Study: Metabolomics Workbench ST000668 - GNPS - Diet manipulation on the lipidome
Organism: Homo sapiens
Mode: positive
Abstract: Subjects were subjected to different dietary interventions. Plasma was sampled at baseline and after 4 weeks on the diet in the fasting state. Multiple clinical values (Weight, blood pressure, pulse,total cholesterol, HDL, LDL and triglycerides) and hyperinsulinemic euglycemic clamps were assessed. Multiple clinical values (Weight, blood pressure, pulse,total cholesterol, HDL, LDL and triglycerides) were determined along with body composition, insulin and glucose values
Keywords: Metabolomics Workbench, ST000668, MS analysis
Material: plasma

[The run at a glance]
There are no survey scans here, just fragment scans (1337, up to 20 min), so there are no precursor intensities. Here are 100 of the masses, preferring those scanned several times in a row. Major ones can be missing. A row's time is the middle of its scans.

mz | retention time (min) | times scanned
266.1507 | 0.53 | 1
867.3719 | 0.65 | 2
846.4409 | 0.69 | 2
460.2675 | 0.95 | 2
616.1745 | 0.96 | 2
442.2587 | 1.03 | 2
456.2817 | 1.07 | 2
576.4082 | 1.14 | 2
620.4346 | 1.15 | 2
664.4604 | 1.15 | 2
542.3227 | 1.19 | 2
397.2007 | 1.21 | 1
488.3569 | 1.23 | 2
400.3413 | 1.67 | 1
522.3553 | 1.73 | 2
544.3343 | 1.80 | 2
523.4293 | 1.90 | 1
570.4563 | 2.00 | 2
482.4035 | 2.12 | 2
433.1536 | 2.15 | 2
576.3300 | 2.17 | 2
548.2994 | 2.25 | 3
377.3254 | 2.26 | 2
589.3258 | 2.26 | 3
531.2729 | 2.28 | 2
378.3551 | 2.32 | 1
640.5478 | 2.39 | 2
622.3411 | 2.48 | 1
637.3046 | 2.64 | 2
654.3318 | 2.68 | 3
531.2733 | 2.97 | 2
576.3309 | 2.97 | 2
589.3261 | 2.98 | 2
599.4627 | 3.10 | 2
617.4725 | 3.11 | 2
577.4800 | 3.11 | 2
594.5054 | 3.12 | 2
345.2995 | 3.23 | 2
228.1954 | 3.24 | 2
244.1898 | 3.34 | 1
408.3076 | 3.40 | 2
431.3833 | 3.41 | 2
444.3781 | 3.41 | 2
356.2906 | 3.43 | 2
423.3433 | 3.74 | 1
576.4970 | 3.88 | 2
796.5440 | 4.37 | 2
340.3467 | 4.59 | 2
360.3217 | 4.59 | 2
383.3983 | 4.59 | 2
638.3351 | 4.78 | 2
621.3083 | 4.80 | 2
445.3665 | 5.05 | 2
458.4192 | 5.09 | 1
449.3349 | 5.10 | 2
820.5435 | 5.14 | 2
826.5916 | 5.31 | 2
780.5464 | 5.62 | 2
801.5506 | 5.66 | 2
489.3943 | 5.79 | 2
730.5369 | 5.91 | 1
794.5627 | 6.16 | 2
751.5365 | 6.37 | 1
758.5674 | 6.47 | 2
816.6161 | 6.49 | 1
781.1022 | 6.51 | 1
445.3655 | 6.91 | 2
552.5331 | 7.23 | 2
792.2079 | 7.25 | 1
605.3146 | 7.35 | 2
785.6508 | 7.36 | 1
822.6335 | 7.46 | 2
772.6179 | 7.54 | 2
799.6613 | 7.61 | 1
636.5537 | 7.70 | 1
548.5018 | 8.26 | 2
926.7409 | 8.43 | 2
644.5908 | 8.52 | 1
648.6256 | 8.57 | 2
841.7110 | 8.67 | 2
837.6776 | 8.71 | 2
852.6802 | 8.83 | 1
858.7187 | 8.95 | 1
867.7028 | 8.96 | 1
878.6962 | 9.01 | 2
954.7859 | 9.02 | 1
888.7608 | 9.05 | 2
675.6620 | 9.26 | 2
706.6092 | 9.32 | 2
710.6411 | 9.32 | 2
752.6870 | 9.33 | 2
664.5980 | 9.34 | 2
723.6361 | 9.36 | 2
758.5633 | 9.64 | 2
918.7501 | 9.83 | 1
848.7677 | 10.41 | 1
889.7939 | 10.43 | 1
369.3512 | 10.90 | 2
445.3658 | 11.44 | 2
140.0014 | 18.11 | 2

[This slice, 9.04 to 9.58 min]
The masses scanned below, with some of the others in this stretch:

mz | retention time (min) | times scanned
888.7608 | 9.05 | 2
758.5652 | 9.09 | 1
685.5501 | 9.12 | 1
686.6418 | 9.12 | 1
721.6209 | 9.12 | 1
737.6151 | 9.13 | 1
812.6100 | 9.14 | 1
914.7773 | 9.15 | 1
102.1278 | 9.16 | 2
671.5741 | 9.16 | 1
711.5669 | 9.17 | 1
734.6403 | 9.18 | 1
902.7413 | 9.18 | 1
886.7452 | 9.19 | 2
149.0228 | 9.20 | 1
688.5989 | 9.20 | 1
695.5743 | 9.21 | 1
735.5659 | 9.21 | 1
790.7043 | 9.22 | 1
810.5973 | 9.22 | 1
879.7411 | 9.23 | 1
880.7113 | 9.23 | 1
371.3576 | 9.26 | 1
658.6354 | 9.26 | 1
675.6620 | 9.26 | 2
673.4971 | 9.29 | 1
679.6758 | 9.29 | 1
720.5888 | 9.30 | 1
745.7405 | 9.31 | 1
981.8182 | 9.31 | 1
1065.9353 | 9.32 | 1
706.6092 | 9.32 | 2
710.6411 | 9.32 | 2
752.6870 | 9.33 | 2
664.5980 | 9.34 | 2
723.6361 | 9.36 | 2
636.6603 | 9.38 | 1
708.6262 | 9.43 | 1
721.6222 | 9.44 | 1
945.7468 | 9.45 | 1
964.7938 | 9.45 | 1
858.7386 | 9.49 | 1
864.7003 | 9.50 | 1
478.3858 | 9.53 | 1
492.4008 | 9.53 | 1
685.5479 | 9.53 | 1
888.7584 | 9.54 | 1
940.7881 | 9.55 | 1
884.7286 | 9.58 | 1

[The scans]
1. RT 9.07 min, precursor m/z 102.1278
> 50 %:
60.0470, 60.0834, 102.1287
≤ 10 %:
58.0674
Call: Best ion formula, uncertain: C6H16N+. Some main peaks are unassigned, so the spectrum may be mixed.

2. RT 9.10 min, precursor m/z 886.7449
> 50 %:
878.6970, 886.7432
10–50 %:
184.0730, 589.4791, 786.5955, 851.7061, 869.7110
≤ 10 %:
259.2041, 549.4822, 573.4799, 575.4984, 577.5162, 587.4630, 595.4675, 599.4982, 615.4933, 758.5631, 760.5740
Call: Ion formula C55H100NO7+; adduct and structure open. A better scan would help confirm this.

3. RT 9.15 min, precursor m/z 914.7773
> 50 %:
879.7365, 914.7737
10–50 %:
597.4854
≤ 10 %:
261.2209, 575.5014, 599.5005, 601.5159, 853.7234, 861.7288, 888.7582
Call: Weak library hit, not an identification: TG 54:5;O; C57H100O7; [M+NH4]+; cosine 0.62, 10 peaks.

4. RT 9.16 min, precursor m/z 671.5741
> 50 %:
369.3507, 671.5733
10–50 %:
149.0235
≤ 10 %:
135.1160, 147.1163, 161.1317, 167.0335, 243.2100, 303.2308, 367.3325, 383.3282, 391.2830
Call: Probably CE 20:5, C47H74O2, as [M+H]+. Estimated probability 0.73.
Peak assignments: 671.5733: C47H75O2+ precursor; 369.3507: C27H45+; 303.2308: C20H31O2+

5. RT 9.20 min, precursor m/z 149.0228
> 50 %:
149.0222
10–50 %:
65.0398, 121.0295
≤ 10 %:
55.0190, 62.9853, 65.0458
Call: Best ion formula, uncertain: C8H5O3+.

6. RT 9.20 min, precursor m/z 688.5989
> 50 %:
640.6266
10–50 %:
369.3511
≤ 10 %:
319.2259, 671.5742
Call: Elutes with scan 4, and together they fit one molecule, C47H74O2, as [M+H]+ there and [M+NH4]+ here. That would make the ion C47H78NO2+.

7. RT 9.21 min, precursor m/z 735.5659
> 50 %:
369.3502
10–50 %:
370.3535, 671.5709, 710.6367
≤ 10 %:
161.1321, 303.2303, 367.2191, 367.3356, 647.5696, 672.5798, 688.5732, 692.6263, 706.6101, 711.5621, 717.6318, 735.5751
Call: Probably CE 22:6;O, C49H76O3, as [M+Na]+. Another ion of the same compound would help confirm this. Estimated probability 0.71.
Peak assignments: 735.5751: C49H76NaO3+ precursor; 367.3356: C27H43+

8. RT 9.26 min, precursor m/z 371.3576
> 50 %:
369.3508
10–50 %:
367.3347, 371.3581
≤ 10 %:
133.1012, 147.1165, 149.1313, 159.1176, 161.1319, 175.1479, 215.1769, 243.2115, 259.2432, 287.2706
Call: Fragments with one fitting formula: 161.1319 C12H17+, 147.1165 C11H15+.

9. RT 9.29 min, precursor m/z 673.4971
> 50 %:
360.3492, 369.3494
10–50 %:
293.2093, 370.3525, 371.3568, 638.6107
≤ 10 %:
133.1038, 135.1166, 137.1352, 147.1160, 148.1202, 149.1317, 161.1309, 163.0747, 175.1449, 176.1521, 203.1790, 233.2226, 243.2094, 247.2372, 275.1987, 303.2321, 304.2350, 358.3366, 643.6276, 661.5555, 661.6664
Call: Fragments with one fitting formula: 147.1160 C11H15+, 135.1166 C10H15+.

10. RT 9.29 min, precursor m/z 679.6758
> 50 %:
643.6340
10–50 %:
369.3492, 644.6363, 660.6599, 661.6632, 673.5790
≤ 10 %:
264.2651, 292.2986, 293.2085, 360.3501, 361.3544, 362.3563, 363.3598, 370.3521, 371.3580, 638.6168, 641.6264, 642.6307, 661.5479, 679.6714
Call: Likely inorganic or metal-containing ion. Estimated probability 0.80.

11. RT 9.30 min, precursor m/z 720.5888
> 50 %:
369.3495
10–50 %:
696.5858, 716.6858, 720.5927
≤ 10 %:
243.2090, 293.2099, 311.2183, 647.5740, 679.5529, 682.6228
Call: Likely CCCCCC(O)C=CC1C(=O)C=CC1CC=CCCCC(=O)OC1CCC2(C)C(=CCC3C2CCC2(C)C(C(C)CCCC(C)C)CCC32)C1 (C47H74O4, [M+NH4]+). Estimated probability 0.72.
Candidates for C47H74O4 [M+NH4]+, with the chance of each: CCCCCC(O)C=CC1C(=O)C=CC1CC=CCCCC(=O)OC1CCC2(C)C(=CCC3C2CCC2(C)C(C(C)CCCC(C)C)CCC32)C1 0.72; other 0.28
Peak assignments: 720.5927: C47H78NO4+ precursor; 369.3495: C27H45+ (*C1CCC2(C)C(=CCC3C2CCC2(C)C(C(C)CCCC(C)C)CCC32)C1)

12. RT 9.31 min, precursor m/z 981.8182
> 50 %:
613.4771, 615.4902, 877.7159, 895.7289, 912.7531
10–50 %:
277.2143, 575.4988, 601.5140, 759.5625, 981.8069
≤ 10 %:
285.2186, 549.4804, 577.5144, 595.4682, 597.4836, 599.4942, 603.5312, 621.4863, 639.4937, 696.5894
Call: Best ion formula, uncertain: C61H109N2O7+. Another ion of the same compound would help confirm this. Estimated probability 0.52.
Peak assignments: 895.7289: C56H97NO7+•; 877.7159: C56H95NO6+•; 613.4771: C34H65N2O7+; 601.5140: C34H69N2O6+; 597.4836: C34H65N2O6+; 577.5144: C32H69N2O6+; 575.4988: C32H67N2O6+

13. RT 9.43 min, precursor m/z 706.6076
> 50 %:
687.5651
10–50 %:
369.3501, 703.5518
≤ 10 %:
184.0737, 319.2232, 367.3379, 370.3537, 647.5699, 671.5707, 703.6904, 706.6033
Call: Best ion formula, uncertain: C47H80NO3+. A better scan would help confirm this. Some main peaks are unassigned, so the spectrum may be mixed.

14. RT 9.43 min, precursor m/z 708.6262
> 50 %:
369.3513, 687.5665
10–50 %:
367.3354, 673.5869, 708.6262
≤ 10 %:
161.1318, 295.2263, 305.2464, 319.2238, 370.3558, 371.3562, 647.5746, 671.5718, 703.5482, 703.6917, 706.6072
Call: Best ion formula, uncertain: C47H82NO3+. A better scan would help confirm this. Estimated probability 0.68.
Peak assignments: 708.6262: C47H82NO3+ precursor; 369.3513: C27H45+; 367.3354: C27H43+; 295.2263: C18H31O3+

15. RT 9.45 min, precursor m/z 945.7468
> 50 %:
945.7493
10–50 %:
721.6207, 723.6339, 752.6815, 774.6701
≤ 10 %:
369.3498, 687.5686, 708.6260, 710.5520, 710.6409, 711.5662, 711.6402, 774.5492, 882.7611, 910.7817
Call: Best ion formula, uncertain: C59H102NaO7+.
Peak assignments: 945.7493: C59H102NaO7+ precursor; 752.6815: C52H89NaO+•; 711.5662: C47H76NaO3+

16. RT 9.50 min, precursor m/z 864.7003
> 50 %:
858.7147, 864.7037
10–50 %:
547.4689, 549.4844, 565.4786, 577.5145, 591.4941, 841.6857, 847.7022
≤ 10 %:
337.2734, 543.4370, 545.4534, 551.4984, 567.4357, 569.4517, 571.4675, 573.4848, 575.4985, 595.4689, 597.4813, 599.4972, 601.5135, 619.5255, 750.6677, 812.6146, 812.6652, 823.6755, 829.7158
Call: Best ion formula, uncertain: C55H94NO6+. A better scan would help confirm this.

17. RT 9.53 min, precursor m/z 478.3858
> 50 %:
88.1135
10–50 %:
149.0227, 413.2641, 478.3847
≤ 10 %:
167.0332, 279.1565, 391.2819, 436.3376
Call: Best ion formula, uncertain: C29H52NO4+. A better scan would help confirm this.

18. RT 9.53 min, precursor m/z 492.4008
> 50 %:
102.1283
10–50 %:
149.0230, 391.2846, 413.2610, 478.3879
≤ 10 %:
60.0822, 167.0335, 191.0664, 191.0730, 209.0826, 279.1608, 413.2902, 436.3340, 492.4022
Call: Best ion formula, uncertain: C30H54NO4+. Estimated probability 0.50.
Peak assignments: 492.4022: C30H54NO4+ precursor; 478.3879: C29H52NO4+ (loss of CH2); 391.2846: C24H39O4+; 167.0335: C8H7O4+; 149.0230: C8H5O3+; 102.1283: C6H16N+

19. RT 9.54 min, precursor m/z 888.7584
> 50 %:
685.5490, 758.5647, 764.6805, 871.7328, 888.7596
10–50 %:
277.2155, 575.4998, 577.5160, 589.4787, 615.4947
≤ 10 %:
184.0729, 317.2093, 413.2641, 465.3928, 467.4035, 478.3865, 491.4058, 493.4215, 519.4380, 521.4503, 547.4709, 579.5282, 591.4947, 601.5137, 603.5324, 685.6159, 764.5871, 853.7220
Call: Best ion formula, uncertain: C55H102NO7+. A better scan would help confirm this.

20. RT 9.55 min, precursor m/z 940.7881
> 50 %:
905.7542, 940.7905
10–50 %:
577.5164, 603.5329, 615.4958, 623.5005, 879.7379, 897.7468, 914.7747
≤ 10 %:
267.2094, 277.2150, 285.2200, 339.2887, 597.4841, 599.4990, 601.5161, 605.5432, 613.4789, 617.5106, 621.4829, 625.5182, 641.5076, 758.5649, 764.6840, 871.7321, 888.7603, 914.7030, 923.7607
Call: Best ion formula, uncertain: C59H106NO7+.
Peak assignments: 940.7905: C59H106NO7+ precursor; 905.7542: C59H101O6+ (loss of H2O + NH3); 888.7603: C55H102NO7+ (loss of C4H4); 625.5182: C41H69O4+; 623.5005: C41H67O4+; 617.5106: C39H69O5+; 615.4958: C39H67O5+; 613.4789: C39H65O5+; 603.5329: C39H71O4+; 601.5161: C39H69O4+; 577.5164: C37H69O4+; 285.2200: C20H29O+; 277.2150: C18H29O2+

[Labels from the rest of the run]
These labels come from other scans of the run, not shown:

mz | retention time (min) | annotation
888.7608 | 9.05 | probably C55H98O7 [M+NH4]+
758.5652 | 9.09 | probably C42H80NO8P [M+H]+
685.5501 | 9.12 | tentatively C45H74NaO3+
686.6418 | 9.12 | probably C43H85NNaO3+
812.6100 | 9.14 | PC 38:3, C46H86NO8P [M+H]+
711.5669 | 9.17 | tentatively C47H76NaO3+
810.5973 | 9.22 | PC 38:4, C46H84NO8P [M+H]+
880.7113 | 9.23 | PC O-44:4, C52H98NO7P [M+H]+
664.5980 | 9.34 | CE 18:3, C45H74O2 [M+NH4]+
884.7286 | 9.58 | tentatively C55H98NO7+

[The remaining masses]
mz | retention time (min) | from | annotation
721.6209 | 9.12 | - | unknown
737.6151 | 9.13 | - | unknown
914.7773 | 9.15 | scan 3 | unknown
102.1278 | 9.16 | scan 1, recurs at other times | tentatively C6H16N+ (the spectrum may be mixed) (perhaps background, or a peak's tail)
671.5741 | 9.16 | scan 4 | likely CE 20:5, C47H74O2 [M+H]+
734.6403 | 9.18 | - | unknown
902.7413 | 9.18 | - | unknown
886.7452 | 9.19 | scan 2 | probably C55H100NO7+
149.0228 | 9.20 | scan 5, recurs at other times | tentatively C8H5O3+ (perhaps background, or a peak's tail)
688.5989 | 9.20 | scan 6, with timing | probably [M+NH4]+ of the molecule that gives 671.5741 (likely CE 20:5)
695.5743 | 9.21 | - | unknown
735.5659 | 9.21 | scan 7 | likely CE 22:6;O, C49H76O3 [M+Na]+
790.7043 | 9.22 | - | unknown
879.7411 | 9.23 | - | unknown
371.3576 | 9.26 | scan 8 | unknown
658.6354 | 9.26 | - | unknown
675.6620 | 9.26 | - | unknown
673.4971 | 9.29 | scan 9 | unknown
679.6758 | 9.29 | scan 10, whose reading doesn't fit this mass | unknown
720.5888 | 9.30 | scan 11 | likely CCCCCC(O)C=CC1C(=O)C=CC1CC=CCCCC(=O)OC1CCC2(C)C(=CCC3C2CCC2(C)C(C(C)CCCC(C)C)CCC32)C1, C47H74O4 [M+NH4]+
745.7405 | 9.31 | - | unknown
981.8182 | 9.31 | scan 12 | tentatively C61H109N2O7+
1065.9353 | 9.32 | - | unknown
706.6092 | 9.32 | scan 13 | tentatively C47H80NO3+ (the spectrum may be mixed)
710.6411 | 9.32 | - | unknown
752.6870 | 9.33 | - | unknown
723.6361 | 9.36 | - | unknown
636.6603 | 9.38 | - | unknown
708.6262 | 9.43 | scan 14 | tentatively C47H82NO3+
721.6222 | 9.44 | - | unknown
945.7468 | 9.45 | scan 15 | tentatively C59H102NaO7+
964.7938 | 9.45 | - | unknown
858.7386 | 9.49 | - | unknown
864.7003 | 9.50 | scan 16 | tentatively C55H94NO6+
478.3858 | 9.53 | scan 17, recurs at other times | tentatively C29H52NO4+ (perhaps background, or a peak's tail)
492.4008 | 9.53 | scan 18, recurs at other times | tentatively C30H54NO4+ (perhaps background, or a peak's tail)
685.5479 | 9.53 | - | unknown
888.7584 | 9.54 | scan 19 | tentatively C55H102NO7+
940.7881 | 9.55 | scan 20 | tentatively C59H106NO7+

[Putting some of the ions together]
- At 9.16 min, 2 masses probably come from one molecule, likely CE 20:5 (C47H74O2): 671.5741 [M+H]+ and 688.5989 [M+NH4]+.